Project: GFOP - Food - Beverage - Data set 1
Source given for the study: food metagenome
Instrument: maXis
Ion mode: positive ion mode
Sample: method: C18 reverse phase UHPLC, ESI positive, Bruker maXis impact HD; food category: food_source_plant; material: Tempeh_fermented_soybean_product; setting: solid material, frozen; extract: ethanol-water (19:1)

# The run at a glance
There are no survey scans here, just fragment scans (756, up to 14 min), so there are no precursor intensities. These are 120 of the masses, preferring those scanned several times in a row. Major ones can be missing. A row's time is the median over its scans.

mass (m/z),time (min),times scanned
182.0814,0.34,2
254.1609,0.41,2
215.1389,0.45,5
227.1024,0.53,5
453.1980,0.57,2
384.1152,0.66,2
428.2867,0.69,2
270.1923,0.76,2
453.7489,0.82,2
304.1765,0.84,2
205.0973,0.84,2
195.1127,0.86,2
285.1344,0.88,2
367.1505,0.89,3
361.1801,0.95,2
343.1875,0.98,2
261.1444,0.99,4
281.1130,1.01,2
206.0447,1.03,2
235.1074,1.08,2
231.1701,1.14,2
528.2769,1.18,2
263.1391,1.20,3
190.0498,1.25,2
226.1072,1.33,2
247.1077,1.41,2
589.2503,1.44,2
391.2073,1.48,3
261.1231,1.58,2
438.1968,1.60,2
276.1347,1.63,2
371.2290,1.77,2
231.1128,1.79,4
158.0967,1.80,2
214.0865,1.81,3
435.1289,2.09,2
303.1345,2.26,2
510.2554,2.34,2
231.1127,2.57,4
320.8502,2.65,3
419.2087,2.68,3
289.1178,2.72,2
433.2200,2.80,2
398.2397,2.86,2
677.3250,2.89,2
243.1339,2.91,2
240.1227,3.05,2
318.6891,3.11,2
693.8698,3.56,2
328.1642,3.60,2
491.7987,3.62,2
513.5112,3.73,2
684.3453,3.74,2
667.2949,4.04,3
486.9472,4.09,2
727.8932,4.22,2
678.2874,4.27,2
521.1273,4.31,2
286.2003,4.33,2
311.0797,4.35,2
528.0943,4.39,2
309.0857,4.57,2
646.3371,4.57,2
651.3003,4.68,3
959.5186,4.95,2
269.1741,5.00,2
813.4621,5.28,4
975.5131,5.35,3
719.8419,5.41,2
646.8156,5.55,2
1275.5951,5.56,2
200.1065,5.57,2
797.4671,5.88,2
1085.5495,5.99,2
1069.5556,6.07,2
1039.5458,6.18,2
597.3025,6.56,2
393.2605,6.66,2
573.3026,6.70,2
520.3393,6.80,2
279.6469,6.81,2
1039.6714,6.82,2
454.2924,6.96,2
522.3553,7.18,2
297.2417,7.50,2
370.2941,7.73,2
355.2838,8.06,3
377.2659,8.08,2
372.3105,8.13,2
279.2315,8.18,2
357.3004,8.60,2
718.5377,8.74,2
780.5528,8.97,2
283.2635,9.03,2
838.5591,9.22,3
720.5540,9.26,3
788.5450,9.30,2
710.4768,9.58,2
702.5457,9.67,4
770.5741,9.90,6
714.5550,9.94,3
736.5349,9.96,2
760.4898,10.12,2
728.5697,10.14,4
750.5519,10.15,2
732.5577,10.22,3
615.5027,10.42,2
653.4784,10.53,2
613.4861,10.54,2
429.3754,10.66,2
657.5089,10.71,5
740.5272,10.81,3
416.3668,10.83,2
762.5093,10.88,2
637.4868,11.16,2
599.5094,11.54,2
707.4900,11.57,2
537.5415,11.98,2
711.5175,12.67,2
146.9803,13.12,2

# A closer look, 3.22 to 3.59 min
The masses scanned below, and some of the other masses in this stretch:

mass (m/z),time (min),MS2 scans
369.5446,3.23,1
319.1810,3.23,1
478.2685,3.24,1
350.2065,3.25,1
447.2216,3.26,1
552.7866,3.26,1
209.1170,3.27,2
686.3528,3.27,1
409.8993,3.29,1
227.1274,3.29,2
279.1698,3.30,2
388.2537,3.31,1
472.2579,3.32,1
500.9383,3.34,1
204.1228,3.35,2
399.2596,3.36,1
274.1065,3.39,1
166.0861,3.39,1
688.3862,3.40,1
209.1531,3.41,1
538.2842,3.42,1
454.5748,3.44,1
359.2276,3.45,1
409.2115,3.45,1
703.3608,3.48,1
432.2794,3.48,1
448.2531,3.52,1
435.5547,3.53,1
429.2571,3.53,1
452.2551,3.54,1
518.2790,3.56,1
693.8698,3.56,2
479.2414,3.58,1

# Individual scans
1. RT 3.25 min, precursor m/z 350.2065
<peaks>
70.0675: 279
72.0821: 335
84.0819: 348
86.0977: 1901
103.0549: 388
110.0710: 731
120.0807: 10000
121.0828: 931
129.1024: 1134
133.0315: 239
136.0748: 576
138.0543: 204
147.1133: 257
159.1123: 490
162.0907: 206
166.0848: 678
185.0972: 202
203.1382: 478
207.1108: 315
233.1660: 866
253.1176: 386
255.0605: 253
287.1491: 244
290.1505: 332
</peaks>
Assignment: C18H28N3O4+; most likely C18H27N3O4 as [M+H]+. No structure assigned.
Ranked candidates for C18H27N3O4 [M+H]+:
  Phe-Leu-Ala, CC(C)CC(NC(=O)C(N)Cc1ccccc1)C(=O)NC(C)C(=O)O, p=0.14
  Phe-Ala-Ile, CCC(C)C(NC(=O)C(C)NC(=O)C(N)Cc1ccccc1)C(=O)O, p=0.07
  Phe-Ile-Ala, CCC(C)C(NC(=O)C(N)Cc1ccccc1)C(=O)NC(C)C(=O)O, p=0.06
  other, p=0.73
Assigned peaks:
  233.1660 = C14H21N2O+
  159.1123 = C7H15N2O2+
  129.1024 = C6H13N2O+
  120.0807 = C8H10N+
  110.0710 = C5H8N3+
  86.0977 = C5H12N+

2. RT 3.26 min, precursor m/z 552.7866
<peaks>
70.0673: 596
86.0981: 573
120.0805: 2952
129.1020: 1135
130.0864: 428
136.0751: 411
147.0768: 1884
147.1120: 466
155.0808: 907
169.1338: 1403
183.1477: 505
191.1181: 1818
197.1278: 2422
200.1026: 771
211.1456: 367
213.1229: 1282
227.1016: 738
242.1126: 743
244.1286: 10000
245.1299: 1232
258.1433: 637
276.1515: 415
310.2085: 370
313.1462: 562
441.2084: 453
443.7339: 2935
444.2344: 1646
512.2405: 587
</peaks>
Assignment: By mass alone: 147.0768 C5H11N2O3+, 120.0805 C8H10N+.

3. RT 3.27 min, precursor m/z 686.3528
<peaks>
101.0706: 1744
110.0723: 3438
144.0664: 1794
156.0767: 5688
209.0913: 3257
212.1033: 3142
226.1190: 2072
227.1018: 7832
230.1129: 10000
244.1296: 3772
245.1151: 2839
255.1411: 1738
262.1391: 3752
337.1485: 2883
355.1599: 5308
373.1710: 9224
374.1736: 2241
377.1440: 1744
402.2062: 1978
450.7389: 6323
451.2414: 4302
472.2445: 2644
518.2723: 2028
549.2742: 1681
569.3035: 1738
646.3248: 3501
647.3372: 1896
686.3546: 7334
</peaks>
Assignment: By mass alone: 156.0767 C6H10N3O2+, 144.0664 C6H10NO3+, 101.0706 C4H9N2O+.

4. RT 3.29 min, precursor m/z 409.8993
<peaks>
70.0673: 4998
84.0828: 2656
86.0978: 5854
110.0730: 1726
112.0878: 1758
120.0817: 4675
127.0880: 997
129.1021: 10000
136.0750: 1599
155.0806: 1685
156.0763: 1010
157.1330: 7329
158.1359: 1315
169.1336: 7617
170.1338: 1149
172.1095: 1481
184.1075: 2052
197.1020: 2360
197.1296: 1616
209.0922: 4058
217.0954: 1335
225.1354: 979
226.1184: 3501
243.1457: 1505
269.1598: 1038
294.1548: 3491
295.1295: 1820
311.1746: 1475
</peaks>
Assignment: By mass alone: 127.0880 C6H11N2O+, 120.0817 C8H10N+.

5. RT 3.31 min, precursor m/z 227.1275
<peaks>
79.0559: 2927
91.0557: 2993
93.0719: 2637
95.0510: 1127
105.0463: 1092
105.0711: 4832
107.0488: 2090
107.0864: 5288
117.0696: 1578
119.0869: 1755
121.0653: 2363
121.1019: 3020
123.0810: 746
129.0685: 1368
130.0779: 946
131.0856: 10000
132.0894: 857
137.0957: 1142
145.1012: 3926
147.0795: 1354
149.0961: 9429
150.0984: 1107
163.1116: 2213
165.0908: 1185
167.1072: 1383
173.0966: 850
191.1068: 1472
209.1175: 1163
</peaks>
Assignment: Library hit: 12-hydroxyjasmonic acid; C12H18O4; [M+H]+; C(O)CC=CCC1C(=O)CCC1CC(=O)O. (Fatty Acyls).
Assigned peaks:
  209.1175 = C12H17O3+ loss of H2O
  191.1068 = C12H15O2+ loss of 2 H2O
  173.0966 = C12H13O+ loss of 3 H2O
  167.1072 = C10H15O2+ (piece *C1CCC(=O)C1CC=CCCO)
  165.0908 = C10H13O2+ loss of C2H6O2
  163.1116 = C11H15O+ loss of CH2O2 + H2O
  149.0961 = C10H13O+ loss of C2H6O3
  145.1012 = C11H13+
  137.0957 = C9H13O+ loss of C3H6O3
  131.0856 = C10H11+
  123.0810 = C8H11O+
  121.1019 = C9H13+
  121.0653 = C8H9O+
  119.0869 = C9H11+
  117.0696 = C9H9+
  107.0864 = C8H11+
  107.0488 = C7H7O+
  105.0711 = C8H9+

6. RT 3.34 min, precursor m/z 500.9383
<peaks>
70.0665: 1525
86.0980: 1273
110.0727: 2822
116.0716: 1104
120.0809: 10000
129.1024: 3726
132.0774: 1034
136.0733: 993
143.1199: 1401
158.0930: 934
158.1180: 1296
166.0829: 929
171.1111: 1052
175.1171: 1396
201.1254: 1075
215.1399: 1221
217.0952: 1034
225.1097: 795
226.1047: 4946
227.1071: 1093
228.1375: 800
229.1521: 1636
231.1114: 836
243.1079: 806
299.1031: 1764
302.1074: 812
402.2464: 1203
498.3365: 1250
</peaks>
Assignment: By mass alone: 120.0809 C8H10N+, 116.0716 C5H10NO2+.

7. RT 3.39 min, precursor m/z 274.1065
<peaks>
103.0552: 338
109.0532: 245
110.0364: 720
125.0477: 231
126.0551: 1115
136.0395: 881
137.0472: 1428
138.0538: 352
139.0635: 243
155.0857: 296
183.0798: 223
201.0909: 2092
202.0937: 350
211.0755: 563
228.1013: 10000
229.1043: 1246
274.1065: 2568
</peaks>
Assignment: C15H16NO4+; most likely C15H15NO4 as [M+H]+. No structure assigned. Class: Carboxylic acids and derivatives.
Ranked candidates for C15H15NO4 [M+H]+:
  2-(3,4-dihydroxyanilino)-3-phenylpropanoic acid, O=C(O)C(Cc1ccccc1)Nc1ccc(O)c(O)c1, p=0.11
  O=C(O)C(Cc1ccccc1)Nc1cc(O)cc(O)c1 (in silico), p=0.06
  other, p=0.83
Assigned peaks:
  274.1065 = C15H16NO4+ precursor
  228.1013 = C14H14NO2+ loss of CH2O2
  211.0755 = C14H11O2+ loss of CH5NO2
  201.0909 = C13H13O2+ loss of C2H3NO2
  137.0472 = C7H7NO2+•
  136.0395 = C7H6NO2+
  126.0551 = C6H8NO2+

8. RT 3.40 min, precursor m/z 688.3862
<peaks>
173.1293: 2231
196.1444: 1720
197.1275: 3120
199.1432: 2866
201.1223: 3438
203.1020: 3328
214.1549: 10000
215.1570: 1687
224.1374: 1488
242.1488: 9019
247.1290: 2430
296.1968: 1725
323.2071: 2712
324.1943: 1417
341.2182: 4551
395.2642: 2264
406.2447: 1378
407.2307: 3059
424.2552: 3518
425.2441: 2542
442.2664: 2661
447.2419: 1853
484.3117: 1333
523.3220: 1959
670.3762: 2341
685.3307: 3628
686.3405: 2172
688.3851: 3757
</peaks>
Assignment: Tentative composition C30H54N7O11+.
Assigned peaks:
  688.3851 = C30H54N7O11+ precursor
  670.3762 = C30H52N7O10+ loss of H2O
  425.2441 = C22H35NO7+•
  296.1968 = C15H26N3O3+
  247.1290 = C10H19N2O5+
  242.1488 = C9H18N6O2+•
  214.1549 = C10H20N3O2+
  197.1275 = C8H15N5O+•
  196.1444 = C10H18N3O+
  173.1293 = C8H17N2O2+

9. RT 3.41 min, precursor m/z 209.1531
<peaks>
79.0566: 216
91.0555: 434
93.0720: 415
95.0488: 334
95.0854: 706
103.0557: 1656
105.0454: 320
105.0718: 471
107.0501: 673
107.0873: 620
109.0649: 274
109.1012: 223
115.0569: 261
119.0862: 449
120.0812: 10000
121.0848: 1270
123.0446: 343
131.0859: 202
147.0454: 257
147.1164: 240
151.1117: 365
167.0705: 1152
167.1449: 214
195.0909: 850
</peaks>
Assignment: By mass alone: 107.0501 C7H7O+, 95.0854 C7H11+.

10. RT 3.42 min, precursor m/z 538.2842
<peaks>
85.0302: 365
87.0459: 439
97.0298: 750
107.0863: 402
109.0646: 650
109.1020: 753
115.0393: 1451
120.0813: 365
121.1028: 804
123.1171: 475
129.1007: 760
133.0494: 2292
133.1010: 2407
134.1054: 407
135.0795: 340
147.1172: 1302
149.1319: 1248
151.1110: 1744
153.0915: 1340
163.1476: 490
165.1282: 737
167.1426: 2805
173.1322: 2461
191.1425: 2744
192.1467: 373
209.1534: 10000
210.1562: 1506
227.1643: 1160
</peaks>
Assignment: Tentative composition C24H44NO12+.
Assigned peaks:
  227.1643 = C13H23O3+
  209.1534 = C13H21O2+
  191.1425 = C13H19O+
  173.1322 = C13H17+
  167.1426 = C11H19O+
  165.1282 = C11H17O+
  163.1476 = C12H19+
  153.0915 = C9H13O2+
  149.1319 = C11H17+
  147.1172 = C11H15+
  133.1010 = C10H13+
  133.0494 = C5H9O4+
  123.1171 = C9H15+
  115.0393 = C5H7O3+
  109.1020 = C8H13+
  109.0646 = C7H9O+
  107.0863 = C8H11+
  97.0298 = C5H5O2+

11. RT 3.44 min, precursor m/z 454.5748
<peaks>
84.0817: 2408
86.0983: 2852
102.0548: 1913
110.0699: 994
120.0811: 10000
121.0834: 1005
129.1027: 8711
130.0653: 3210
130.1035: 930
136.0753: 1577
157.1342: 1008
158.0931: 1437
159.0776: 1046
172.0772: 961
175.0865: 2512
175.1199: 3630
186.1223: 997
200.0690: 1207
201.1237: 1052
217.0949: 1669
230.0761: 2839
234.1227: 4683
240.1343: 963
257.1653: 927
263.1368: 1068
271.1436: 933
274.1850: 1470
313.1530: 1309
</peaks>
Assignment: By mass alone: 130.0653 C9H8N+, 120.0811 C8H10N+, 102.0548 C4H8NO2+, 84.0817 C5H10N+.

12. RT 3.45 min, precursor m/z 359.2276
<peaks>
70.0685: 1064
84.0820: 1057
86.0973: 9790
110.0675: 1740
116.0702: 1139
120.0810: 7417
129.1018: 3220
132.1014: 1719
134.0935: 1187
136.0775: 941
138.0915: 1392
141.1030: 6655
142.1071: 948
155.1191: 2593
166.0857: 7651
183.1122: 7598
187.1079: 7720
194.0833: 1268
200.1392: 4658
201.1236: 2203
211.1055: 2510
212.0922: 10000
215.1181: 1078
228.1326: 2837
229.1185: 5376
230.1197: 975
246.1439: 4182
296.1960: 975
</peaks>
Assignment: C16H31N4O5+; most likely C16H30N4O5 as [M+H]+. No structure assigned.
Ranked candidates for C16H30N4O5 [M+H]+:
  Leu-Asn-Ile, CCC(C)C(NC(=O)C(CC(N)=O)NC(=O)C(N)CC(C)C)C(=O)O, p=0.08
  Ile-Asn-Leu, CCC(C)C(N)C(=O)NC(CC(N)=O)C(=O)NC(CC(C)C)C(=O)O, p=0.04
  other, p=0.88
Assigned peaks:
  296.1960 = C15H26N3O3+ loss of CH5NO2
  229.1185 = C10H17N2O4+
  215.1181 = C13H15N2O+
  212.0922 = C10H14NO4+
  211.1055 = C5H15N4O5+
  201.1236 = C9H17N2O3+
  200.1392 = C9H18N3O2+
  194.0833 = C13H10N2+•
  187.1079 = C8H15N2O3+
  183.1122 = C9H15N2O2+
  155.1191 = C8H15N2O+
  141.1030 = C7H13N2O+
  138.0915 = C8H12NO+
  134.0935 = C4H12N3O2+
  132.1014 = C6H14NO2+
  129.1018 = C6H13N2O+
  120.0810 = C8H10N+
  116.0702 = C5H10NO2+
  86.0973 = C5H12N+
  84.0820 = C5H10N+

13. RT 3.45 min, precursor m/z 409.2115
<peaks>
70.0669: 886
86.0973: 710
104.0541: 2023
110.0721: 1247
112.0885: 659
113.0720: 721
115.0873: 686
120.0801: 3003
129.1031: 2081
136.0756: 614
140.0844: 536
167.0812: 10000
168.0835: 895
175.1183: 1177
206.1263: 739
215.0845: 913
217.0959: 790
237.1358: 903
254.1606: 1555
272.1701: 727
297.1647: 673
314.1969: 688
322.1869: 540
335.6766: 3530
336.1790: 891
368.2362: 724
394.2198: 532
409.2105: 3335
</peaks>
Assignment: By mass alone: 129.1031 C6H13N2O+, 115.0873 C5H11N2O+, 113.0720 C5H9N2O+, 86.0973 C5H12N+.

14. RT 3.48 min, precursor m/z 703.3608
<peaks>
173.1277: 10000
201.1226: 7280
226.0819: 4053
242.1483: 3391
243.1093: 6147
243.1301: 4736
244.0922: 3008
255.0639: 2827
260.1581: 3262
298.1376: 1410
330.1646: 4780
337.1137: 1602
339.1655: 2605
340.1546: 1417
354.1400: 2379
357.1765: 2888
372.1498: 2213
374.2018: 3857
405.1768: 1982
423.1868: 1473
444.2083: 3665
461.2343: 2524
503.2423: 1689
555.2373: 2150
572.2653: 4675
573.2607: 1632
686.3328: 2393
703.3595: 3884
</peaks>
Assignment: Tentative composition C32H52N6NaO10+. This ion alone may not settle the call.
Assigned peaks:
  703.3595 = C32H52N6NaO10+ precursor
  572.2653 = C29H38N3O9+
  555.2373 = C21H36N6NaO10+
  260.1581 = C9H23N3NaO4+
  243.1301 = C6H19N4O6+

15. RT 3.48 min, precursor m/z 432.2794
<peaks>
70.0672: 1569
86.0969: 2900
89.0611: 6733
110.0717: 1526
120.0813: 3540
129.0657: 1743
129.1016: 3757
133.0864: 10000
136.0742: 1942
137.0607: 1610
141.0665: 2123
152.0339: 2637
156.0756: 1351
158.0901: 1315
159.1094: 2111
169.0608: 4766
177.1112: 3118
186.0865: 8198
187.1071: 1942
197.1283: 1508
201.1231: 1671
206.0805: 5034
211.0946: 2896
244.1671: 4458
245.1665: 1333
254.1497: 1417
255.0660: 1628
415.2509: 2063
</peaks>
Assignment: Tentative composition C18H42NO10+. This scan alone may not settle the call.

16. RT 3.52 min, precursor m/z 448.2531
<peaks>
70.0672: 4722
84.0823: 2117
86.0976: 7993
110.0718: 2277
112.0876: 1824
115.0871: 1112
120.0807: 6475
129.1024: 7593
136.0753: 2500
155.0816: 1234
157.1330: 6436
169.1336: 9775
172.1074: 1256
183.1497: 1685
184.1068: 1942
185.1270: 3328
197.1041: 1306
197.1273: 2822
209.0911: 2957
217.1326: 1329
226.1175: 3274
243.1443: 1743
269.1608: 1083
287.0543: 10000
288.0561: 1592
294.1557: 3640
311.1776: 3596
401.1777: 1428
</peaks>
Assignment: Tentative composition C20H35N5NaO5+. This ion alone may not settle the call.
Assigned peaks:
  311.1776 = C19H23N2O2+
  226.1175 = C8H17N3NaO3+
  217.1326 = C11H18N2NaO+
  209.0911 = C8H14N2NaO3+
  197.1273 = C8H18N2NaO2+
  197.1041 = C8H13N4O2+
  185.1270 = C7H18N2NaO2+
  184.1068 = C6H15N3NaO2+
  183.1497 = C10H19N2O+
  172.1074 = C5H15N3NaO2+
  169.1336 = C9H17N2O+
  155.0816 = C7H11N2O2+
  136.0753 = C8H10NO+
  129.1024 = C6H13N2O+
  120.0807 = C8H10N+
  115.0871 = C5H11N2O+
  112.0876 = C5H10N3+
  110.0718 = C5H8N3+
  86.0976 = C5H12N+

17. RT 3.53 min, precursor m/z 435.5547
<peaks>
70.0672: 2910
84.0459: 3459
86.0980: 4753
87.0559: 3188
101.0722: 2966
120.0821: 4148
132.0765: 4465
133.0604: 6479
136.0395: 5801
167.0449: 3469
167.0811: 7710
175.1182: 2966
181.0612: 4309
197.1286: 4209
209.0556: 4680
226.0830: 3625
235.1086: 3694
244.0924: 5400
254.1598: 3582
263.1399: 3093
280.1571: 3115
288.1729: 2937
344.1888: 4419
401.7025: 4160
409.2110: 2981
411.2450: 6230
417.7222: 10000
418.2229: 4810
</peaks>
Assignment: By mass alone: 120.0821 C8H10N+, 101.0722 C4H9N2O+, 87.0559 C3H7N2O+.

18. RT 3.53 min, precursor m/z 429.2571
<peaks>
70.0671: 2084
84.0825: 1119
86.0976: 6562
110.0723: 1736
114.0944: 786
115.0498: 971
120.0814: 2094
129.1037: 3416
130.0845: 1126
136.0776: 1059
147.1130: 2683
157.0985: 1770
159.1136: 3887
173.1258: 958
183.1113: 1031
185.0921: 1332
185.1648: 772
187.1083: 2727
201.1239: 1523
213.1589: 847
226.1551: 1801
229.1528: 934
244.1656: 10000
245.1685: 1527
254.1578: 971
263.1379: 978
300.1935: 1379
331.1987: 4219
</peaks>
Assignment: By mass alone: 147.1130 C6H15N2O2+, 129.1037 C6H13N2O+, 120.0814 C8H10N+, 115.0498 C4H7N2O2+, 86.0976 C5H12N+.

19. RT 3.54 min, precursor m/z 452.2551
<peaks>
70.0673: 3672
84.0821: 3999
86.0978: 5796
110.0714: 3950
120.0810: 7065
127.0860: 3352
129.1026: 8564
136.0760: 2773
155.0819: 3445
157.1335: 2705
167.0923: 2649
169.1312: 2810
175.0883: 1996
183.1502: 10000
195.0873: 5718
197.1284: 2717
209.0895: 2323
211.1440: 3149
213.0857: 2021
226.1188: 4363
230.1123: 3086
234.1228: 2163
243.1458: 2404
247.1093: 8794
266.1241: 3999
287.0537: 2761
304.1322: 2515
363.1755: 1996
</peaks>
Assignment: By mass alone: 120.0810 C8H10N+, 84.0821 C5H10N+.

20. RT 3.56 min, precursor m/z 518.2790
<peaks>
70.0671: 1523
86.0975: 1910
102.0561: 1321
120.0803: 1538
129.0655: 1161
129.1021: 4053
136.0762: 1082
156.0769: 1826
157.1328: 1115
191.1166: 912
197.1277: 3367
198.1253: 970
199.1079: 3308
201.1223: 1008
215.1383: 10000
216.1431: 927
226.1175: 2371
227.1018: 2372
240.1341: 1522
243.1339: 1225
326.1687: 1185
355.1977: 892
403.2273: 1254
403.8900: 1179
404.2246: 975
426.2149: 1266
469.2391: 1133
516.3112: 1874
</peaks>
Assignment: By mass alone: 156.0769 C6H10N3O2+, 102.0561 C4H8NO2+, 86.0975 C5H12N+.

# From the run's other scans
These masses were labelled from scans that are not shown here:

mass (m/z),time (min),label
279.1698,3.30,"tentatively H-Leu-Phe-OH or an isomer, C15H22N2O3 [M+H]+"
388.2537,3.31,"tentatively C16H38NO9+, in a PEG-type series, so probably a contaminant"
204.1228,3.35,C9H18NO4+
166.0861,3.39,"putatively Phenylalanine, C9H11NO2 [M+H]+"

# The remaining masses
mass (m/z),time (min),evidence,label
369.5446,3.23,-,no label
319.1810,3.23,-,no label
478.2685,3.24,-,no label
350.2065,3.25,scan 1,probably C18H27N3O4 [M+H]+
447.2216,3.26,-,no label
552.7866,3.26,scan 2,no label
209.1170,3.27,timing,probably [M+H-H2O]+ of the molecule that gives 227.1274 (putatively 12-hydroxyjasmonic acid)
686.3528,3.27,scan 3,no label
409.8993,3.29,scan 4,no label
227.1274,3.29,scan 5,"putatively 12-hydroxyjasmonic acid, C12H18O4 [M+H]+"
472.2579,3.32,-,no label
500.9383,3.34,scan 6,no label
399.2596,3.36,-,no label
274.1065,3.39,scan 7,probably C15H15NO4 [M+H]+
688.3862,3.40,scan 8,tentatively C30H54N7O11+
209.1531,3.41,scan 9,no label
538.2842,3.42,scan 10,tentatively C24H44NO12+
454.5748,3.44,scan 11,no label
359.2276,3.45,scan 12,probably C16H30N4O5 [M+H]+
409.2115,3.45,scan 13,no label
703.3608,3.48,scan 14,tentatively C32H52N6NaO10+
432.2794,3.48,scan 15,"tentatively C18H42NO10+, in a PEG-type series, so probably a contaminant"
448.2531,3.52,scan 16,tentatively C20H35N5NaO5+
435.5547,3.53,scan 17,no label
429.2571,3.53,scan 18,no label
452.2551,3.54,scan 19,no label
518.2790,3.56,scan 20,no label
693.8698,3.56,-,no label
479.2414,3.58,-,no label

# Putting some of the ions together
- At 3.29 min, 2 masses probably come from one molecule, putatively 12-hydroxyjasmonic acid (C12H18O4): 227.1274 [M+H]+ and 209.1170 [M+H-H2O]+.